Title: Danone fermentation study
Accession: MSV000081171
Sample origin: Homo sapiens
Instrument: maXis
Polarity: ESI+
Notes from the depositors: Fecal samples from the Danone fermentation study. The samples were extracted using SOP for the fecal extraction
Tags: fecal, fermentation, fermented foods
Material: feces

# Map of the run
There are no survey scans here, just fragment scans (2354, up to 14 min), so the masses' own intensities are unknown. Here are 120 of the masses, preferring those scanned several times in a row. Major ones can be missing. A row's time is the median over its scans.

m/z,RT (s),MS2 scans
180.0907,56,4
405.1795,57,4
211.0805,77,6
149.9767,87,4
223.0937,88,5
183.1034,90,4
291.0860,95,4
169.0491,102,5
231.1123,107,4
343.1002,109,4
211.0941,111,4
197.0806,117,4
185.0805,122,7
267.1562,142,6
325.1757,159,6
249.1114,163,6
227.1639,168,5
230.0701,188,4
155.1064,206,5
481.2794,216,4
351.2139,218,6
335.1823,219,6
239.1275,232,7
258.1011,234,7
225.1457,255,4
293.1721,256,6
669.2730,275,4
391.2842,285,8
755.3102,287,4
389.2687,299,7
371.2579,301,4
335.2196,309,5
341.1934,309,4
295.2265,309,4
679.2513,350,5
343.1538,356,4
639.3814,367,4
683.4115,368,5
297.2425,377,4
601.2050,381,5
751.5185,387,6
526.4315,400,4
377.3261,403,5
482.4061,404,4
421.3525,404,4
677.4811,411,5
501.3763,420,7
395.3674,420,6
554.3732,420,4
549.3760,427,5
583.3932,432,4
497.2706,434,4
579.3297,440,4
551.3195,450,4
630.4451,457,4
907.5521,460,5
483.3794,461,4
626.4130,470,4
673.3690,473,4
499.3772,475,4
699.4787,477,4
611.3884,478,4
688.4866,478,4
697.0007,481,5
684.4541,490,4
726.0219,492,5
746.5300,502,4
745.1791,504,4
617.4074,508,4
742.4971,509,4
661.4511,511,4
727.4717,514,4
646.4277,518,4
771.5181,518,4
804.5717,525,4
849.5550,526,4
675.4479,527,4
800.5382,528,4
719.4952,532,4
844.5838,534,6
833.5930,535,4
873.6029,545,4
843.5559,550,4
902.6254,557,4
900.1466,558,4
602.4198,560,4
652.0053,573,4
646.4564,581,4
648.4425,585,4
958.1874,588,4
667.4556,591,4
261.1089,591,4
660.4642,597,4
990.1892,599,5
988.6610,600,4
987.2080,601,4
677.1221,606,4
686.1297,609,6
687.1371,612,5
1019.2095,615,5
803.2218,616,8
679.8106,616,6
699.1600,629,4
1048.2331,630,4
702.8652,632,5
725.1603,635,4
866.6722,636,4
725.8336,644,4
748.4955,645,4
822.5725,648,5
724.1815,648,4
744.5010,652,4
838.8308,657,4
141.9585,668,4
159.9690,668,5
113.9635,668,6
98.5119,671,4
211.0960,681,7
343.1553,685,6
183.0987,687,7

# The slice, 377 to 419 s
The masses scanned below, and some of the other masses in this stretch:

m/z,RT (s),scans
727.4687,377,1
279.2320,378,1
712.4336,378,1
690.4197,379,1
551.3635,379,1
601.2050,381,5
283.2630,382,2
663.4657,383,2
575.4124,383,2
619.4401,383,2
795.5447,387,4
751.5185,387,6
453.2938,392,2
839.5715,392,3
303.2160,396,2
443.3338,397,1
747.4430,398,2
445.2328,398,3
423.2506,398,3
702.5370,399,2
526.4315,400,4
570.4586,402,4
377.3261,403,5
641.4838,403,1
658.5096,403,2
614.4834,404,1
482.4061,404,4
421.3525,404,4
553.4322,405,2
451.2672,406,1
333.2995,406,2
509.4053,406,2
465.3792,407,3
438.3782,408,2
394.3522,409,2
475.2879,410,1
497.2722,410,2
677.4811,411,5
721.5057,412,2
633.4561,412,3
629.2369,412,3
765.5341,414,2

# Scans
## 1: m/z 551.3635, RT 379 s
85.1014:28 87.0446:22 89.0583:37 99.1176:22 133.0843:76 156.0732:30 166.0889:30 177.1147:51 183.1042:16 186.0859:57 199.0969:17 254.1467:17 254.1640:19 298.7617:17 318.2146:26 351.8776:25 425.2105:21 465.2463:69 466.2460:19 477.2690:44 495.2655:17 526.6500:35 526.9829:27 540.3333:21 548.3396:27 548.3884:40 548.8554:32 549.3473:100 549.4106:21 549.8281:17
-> By mass alone: 99.1176 C7H15+, 87.0446 C4H7O2+, 85.1014 C6H13+. Formula: undetermined. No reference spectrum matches.

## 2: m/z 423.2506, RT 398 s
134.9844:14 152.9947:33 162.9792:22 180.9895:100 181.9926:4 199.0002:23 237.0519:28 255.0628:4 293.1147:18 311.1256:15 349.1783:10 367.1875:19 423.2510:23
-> [M+H]+ of C20H39O7P, probably dibutyl 2-dibutoxyphosphorylbutanedioate, CCCCOC(=O)CC(C(=O)OCCCC)P(=O)(OCCCC)OCCCC.
Assigned peaks: m/z 134.9844 C3H4O4P+ | m/z 152.9947 C3H6O5P+ | m/z 162.9792 C4H4O5P+ | m/z 180.9895 C4H6O6P+ | m/z 199.0002 C4H8O7P+ | m/z 237.0519 C8H14O6P+ | m/z 255.0628 C8H16O7P+ | m/z 293.1147 C12H22O6P+ | m/z 311.1256 C12H24O7P+ | m/z 349.1783 C16H30O6P+ | m/z 367.1875 C16H32O7P+ | m/z 423.2510 C20H40O7P+ (precursor)
Possible structures for C20H39O7P [M+H]+ (probability): dibutyl 2-dibutoxyphosphorylbutanedioate, CCCCOC(=O)CC(C(=O)OCCCC)P(=O)(OCCCC)OCCCC 76% | not listed 24%

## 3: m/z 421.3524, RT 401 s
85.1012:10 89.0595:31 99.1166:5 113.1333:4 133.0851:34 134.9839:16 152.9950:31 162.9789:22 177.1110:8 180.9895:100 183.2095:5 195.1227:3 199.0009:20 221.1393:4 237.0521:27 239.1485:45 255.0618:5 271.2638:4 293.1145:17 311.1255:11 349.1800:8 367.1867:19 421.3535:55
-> Likely formula C23H48O6 ([M+H]+, ion C23H49O6+). Some main peaks are unassigned, so the spectrum may be mixed.

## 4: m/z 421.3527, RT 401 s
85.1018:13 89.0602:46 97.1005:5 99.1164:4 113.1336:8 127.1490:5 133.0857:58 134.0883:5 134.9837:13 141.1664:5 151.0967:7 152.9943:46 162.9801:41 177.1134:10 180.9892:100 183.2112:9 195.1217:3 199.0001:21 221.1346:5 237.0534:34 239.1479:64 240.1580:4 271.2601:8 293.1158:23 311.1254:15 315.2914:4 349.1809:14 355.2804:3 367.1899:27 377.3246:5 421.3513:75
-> Likely formula C23H48O6 ([M+H]+, ion C23H49O6+). Some main peaks are unassigned, so the spectrum may be mixed.

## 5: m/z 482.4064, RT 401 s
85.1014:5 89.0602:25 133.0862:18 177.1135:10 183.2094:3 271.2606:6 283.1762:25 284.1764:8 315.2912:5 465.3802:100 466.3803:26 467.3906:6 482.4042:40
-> Likely formula C25H52O7 ([M+NH4]+, ion C25H56NO7+). Class: Organooxygen compounds.
Assigned peaks: m/z 85.1014 C6H13+ | m/z 283.1762 C12H27O7+ | m/z 465.3802 C25H53O7+ | m/z 482.4042 C25H56NO7+ (precursor)
Possible structures for C25H52O7 [M+NH4]+ (probability): CCCCCCCCCCCCCOCCOCCOCCOCCOCCOCCO 33% | CC(C)CCCCCCCCCCOCCOCCOCCOCCOCCOCCO 15% | not listed 52%

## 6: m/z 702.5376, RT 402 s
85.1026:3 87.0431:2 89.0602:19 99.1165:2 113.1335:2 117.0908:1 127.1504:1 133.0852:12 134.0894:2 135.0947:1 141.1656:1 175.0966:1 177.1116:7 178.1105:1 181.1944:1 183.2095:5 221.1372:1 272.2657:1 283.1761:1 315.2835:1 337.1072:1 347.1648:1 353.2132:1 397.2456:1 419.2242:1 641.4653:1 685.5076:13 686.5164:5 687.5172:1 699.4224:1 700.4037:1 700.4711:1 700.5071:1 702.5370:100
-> Tentatively CCCCCCCCCCCCCOCCOCCOCCOCCOCCOCCOCCOCCOCCOCCOCCO or a related isomer (C35H72O12, [M+NH4]+). Class: Organooxygen compounds.
Assigned peaks: m/z 87.0431 C4H7O2+ | m/z 89.0602 C4H9O2+ | m/z 99.1165 C7H15+ | m/z 117.0908 C6H13O2+ | m/z 133.0852 C6H13O3+ | m/z 175.0966 C8H15O4+ | m/z 177.1116 C8H17O4+ | m/z 181.1944 C13H25+ | m/z 183.2095 C13H27+ | m/z 221.1372 C10H21O5+ | m/z 685.5076 C35H73O12+ | m/z 702.5370 C35H76NO12+ (precursor)
Possible structures for C35H72O12 [M+NH4]+ (probability): CCCCCCCCCCCCCOCCOCCOCCOCCOCCOCCOCCOCCOCCOCCOCCO 41% | CC(C)CCCCCCCCCCOCCOCCOCCOCCOCCOCCOCCOCCOCCOCCOCCO 7% | not listed 52%

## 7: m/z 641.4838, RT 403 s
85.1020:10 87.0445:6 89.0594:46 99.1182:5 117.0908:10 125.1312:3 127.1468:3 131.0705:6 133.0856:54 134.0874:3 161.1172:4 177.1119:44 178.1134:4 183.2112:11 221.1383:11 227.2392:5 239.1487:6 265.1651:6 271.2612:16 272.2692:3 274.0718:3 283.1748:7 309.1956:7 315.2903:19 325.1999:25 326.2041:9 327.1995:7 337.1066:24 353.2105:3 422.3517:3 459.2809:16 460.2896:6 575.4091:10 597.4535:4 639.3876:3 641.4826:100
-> Tentatively C13-Alcohol-10-ethoxylate, CCCCCCCCCCCCCOCCOCCOCCOCCOCCOCCOCCOCCOCCOCCO or a related isomer (C33H68O11, [M+H]+). Class: Organooxygen compounds.
Assigned peaks: m/z 85.1020 C6H13+ | m/z 87.0445 C4H7O2+ | m/z 89.0594 C4H9O2+ | m/z 117.0908 C6H13O2+ | m/z 131.0705 C6H11O3+ | m/z 133.0856 C6H13O3+ | m/z 161.1172 C8H17O3+ | m/z 177.1119 C8H17O4+ | m/z 183.2112 C13H27+ | m/z 221.1383 C10H21O5+ | m/z 239.1487 C10H23O6+ | m/z 265.1651 C12H25O6+ | m/z 283.1748 C12H27O7+ | m/z 315.2903 C19H39O3+ | m/z 325.1999 C18H29O5+ | m/z 327.1995 C14H31O8+ | m/z 459.2809 C20H43O11+ | m/z 597.4535 C31H65O10+ | m/z 641.4826 C33H69O11+ (precursor)
Possible structures for C33H68O11 [M+H]+ (probability): C13-Alcohol-10-ethoxylate, CCCCCCCCCCCCCOCCOCCOCCOCCOCCOCCOCCOCCOCCOCCO 30% | not listed 70%

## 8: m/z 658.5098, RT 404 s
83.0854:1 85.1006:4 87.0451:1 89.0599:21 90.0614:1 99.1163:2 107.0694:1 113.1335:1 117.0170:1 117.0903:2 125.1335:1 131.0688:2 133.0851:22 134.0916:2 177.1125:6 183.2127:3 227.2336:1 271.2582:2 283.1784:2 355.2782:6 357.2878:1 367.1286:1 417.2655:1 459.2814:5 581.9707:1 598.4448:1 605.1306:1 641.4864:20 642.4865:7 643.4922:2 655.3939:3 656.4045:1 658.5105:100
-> Elutes with scan 7, and together they fit one molecule, C33H68O11, as [M+H]+ there and [M+NH4]+ here. Tentatively C13-Alcohol-10-ethoxylate, CCCCCCCCCCCCCOCCOCCOCCOCCOCCOCCOCCOCCOCCOCCO or a related isomer (C33H68O11, [M+NH4]+). Class: Organooxygen compounds.
Assigned peaks: m/z 83.0854 C6H11+ | m/z 85.1006 C6H13+ | m/z 89.0599 C4H9O2+ | m/z 99.1163 C7H15+ | m/z 107.0694 C4H11O3+ | m/z 117.0903 C6H13O2+ | m/z 133.0851 C6H13O3+ | m/z 177.1125 C8H17O4+ | m/z 459.2814 C20H43O11+ | m/z 658.5105 C33H72NO11+ (precursor)
Possible structures for C33H68O11 [M+NH4]+ (probability): C13-Alcohol-10-ethoxylate, CCCCCCCCCCCCCOCCOCCOCCOCCOCCOCCOCCOCCOCCOCCO 40% | CC(C)CCCCCCCCCCOCCOCCOCCOCCOCCOCCOCCOCCOCCOCCO 7% | not listed 53%

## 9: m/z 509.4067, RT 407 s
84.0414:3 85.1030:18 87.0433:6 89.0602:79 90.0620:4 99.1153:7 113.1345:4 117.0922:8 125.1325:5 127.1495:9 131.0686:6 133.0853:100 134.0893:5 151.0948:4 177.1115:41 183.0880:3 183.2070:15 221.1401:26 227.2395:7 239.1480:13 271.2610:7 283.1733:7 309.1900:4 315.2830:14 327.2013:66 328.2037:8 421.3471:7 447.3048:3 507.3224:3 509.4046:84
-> Likely formula C27H56O8 ([M+H]+, ion C27H57O8+).
Assigned peaks: m/z 87.0433 C4H7O2+ | m/z 125.1325 C9H17+ | m/z 239.1480 C10H23O6+ | m/z 283.1733 C12H27O7+ | m/z 327.2013 C14H31O8+ | m/z 509.4046 C27H57O8+ (precursor)
Possible structures for C27H56O8 [M+H]+ (probability): CCCCCCCCCCCCCOCCOCCOCCOCCOCCOCCOCCO 27% | CC(C)CCCCCCCCCCOCCOCCOCCOCCOCCOCCOCCO 11% | not listed 62%

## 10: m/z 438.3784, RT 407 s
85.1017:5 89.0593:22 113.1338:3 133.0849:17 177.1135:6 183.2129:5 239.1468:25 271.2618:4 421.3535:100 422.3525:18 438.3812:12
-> Comes out with scan 3, and the two masses fit one molecule, C23H48O6, as [M+H]+ there and [M+NH4]+ here. The ion is then C23H52NO6+.
Assigned peaks: m/z 85.1017 C6H13+ | m/z 421.3535 C23H49O6+ | m/z 438.3812 C23H52NO6+ (precursor)

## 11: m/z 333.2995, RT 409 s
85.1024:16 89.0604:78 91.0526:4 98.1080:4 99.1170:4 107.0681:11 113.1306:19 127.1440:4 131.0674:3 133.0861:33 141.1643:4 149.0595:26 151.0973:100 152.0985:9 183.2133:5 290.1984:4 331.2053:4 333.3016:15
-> Likely formula C19H40O4 ([M+H]+, ion C19H41O4+). Class: Organooxygen compounds. This scan alone may not settle the call.
Assigned peaks: m/z 99.1170 C7H15+ | m/z 151.0973 C6H15O4+ | m/z 333.3016 C19H41O4+ (precursor)
Possible structures for C19H40O4 [M+H]+ (probability): 2-[2-(2-tridecoxyethoxy)ethoxy]ethanol, CCCCCCCCCCCCCOCCOCCOCCO 46% | 2-[2-[2-(11-methyldodecoxy)ethoxy]ethoxy]ethanol, CC(C)CCCCCCCCCCOCCOCCOCCO 4% | not listed 50%

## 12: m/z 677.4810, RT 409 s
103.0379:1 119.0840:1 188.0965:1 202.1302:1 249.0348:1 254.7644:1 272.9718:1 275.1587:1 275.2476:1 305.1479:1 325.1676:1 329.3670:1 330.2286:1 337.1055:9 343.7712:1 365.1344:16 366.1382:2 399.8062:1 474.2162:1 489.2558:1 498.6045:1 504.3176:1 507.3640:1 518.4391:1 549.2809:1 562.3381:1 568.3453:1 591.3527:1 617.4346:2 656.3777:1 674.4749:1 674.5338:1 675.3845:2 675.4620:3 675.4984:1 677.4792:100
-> Ion formula probably C34H70NaO11+. This ion alone may not settle the call.

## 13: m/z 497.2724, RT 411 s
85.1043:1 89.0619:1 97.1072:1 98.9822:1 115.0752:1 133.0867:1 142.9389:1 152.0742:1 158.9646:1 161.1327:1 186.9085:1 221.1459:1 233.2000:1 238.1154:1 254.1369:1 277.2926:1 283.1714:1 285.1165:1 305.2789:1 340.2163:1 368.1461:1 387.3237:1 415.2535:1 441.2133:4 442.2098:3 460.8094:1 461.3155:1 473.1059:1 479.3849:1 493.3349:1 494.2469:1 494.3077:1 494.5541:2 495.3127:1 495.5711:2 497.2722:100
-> Ion formula probably C28H42NaO4S+. This scan alone may not settle the call.

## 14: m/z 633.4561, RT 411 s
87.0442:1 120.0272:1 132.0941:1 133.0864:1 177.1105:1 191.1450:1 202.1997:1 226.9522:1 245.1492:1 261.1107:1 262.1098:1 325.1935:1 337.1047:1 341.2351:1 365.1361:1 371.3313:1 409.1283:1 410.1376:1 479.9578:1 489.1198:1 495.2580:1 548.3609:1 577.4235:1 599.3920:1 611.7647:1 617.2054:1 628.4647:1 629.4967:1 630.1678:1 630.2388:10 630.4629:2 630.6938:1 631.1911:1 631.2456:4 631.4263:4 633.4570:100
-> By mass alone: 133.0864 C6H13O3+, 87.0442 C4H7O2+. Formula: undetermined. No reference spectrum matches.

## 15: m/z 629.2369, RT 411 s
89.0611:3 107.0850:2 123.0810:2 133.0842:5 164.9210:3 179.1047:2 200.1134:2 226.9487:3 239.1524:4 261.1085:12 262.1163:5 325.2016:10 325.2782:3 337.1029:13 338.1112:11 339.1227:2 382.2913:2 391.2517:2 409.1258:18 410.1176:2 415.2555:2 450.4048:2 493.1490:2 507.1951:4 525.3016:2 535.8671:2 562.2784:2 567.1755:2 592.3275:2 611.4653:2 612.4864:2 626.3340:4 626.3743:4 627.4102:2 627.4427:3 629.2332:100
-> By mass alone: 123.0810 C8H11O+, 107.0850 C8H11+. Formula: undetermined. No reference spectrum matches.

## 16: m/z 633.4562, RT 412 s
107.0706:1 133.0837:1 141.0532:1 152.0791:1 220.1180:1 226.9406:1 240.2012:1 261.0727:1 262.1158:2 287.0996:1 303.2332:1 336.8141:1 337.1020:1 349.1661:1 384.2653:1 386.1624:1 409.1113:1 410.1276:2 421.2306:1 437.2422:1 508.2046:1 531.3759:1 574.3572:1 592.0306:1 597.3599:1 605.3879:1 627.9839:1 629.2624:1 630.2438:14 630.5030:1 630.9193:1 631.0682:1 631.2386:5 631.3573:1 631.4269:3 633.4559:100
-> Ion formula probably C32H66NaO10+. This ion alone may not settle the call.

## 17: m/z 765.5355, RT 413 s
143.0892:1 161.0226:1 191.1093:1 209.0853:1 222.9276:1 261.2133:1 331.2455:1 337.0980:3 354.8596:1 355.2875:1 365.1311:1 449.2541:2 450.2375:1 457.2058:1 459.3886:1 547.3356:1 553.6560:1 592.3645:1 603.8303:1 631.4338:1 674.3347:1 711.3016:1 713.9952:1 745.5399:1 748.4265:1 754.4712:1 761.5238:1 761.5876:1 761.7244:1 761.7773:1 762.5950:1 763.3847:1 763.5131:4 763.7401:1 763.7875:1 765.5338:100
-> Ion formula probably C38H78NaO13+. This ion alone may not settle the call.

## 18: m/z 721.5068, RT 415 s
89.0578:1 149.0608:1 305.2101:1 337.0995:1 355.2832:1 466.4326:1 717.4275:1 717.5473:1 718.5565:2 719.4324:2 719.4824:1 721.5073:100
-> Ion formula probably C36H74NaO12+. This ion alone may not settle the call.

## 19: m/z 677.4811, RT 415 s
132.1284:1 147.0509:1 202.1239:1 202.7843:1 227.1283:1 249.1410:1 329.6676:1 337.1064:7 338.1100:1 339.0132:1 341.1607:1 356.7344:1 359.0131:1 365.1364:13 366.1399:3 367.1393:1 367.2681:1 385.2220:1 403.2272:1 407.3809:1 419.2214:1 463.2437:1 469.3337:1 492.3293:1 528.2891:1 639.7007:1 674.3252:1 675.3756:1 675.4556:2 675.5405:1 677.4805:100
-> Ion formula probably C34H70NaO11+. This ion alone may not settle the call.

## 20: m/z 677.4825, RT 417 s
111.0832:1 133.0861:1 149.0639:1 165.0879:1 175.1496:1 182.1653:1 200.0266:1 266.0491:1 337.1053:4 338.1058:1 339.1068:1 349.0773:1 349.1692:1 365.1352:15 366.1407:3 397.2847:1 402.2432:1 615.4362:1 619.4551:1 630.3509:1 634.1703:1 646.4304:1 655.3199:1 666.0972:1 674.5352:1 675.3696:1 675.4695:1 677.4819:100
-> Ion formula probably C34H70NaO11+. This ion alone may not settle the call.

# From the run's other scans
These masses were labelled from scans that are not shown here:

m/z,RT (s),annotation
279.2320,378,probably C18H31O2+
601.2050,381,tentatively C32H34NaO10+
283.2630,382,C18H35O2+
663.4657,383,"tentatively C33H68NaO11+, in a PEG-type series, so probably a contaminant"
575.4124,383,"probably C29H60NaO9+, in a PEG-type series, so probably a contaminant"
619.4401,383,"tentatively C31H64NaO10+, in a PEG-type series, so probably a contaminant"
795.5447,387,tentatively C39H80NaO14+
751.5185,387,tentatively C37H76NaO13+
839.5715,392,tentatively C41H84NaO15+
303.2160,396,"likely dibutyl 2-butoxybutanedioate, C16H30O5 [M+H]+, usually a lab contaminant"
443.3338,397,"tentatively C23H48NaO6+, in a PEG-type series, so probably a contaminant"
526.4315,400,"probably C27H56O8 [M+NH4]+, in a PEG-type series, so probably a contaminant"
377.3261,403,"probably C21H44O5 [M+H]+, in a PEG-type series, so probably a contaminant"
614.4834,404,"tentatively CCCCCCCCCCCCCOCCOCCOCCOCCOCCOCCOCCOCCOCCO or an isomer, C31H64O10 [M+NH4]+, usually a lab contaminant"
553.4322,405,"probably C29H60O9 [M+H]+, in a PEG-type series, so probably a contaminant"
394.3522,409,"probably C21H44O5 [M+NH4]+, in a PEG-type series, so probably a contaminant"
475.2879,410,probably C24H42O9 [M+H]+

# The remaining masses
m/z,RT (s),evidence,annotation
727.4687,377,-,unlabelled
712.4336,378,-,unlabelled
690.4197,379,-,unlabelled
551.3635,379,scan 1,unlabelled
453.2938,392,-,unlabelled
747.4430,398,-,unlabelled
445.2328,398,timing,"probably [M+Na]+ of the molecule that gives 423.2506 (likely dibutyl 2-dibutoxyphosphorylbutanedioate), usually a lab contaminant"
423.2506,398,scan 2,"likely dibutyl 2-dibutoxyphosphorylbutanedioate, C20H39O7P [M+H]+, usually a lab contaminant"
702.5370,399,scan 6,"tentatively CCCCCCCCCCCCCOCCOCCOCCOCCOCCOCCOCCOCCOCCOCCOCCO or an isomer, C35H72O12 [M+NH4]+, usually a lab contaminant"
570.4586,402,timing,"probably [M+NH4]+ of the molecule that gives 553.4322 (C29H60O9), in a PEG-type series, so probably a contaminant"
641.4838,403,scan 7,"tentatively C13-Alcohol-10-ethoxylate or an isomer, C33H68O11 [M+H]+, usually a lab contaminant"
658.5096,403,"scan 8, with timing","probably [M+NH4]+ of the molecule that gives 641.4838 (tentatively C13-Alcohol-10-ethoxylate or an isomer), usually a lab contaminant"
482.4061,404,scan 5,"probably C25H52O7 [M+NH4]+, in a PEG-type series, so probably a contaminant"
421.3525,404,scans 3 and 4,"probably C23H48O6 [M+H]+ (the spectrum may be mixed), in a PEG-type series, so probably a contaminant"
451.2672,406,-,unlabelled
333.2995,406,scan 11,"probably C19H40O4 [M+H]+, in a PEG-type series, so probably a contaminant"
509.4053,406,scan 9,"probably C27H56O8 [M+H]+, in a PEG-type series, so probably a contaminant"
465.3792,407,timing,"probably [M+H]+ of the molecule that gives 482.4061 (C25H52O7), in a PEG-type series, so probably a contaminant"
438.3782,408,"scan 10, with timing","probably [M+NH4]+ of the molecule that gives 421.3525 (C23H48O6), in a PEG-type series, so probably a contaminant"
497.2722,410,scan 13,tentatively C28H42NaO4S+
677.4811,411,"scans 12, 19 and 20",tentatively C34H70NaO11+
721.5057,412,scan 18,tentatively C36H74NaO12+
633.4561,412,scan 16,tentatively C32H66NaO10+
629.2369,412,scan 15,unlabelled
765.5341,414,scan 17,tentatively C38H78NaO13+

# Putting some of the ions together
- At 398 s, 2 masses probably come from one molecule, likely dibutyl 2-dibutoxyphosphorylbutanedioate (C20H39O7P), usually a lab contaminant: 423.2506 [M+H]+ and 445.2328 [M+Na]+.
- At 403 s, 2 masses probably come from one molecule, tentatively C13-Alcohol-10-ethoxylate or an isomer (C33H68O11), usually a lab contaminant: 641.4838 [M+H]+ and 658.5096 [M+NH4]+.
- At 404 s, 2 masses probably come from one molecule, C25H52O7, in a PEG-type series, so probably a contaminant: 482.4061 [M+NH4]+ and 465.3792 [M+H]+.
- At 404 s, 2 masses probably come from one molecule, C23H48O6, in a PEG-type series, so probably a contaminant: 421.3525 [M+H]+ and 438.3782 [M+NH4]+.
- At 405 s, 2 masses probably come from one molecule, C29H60O9, in a PEG-type series, so probably a contaminant: 553.4322 [M+H]+ and 570.4586 [M+NH4]+.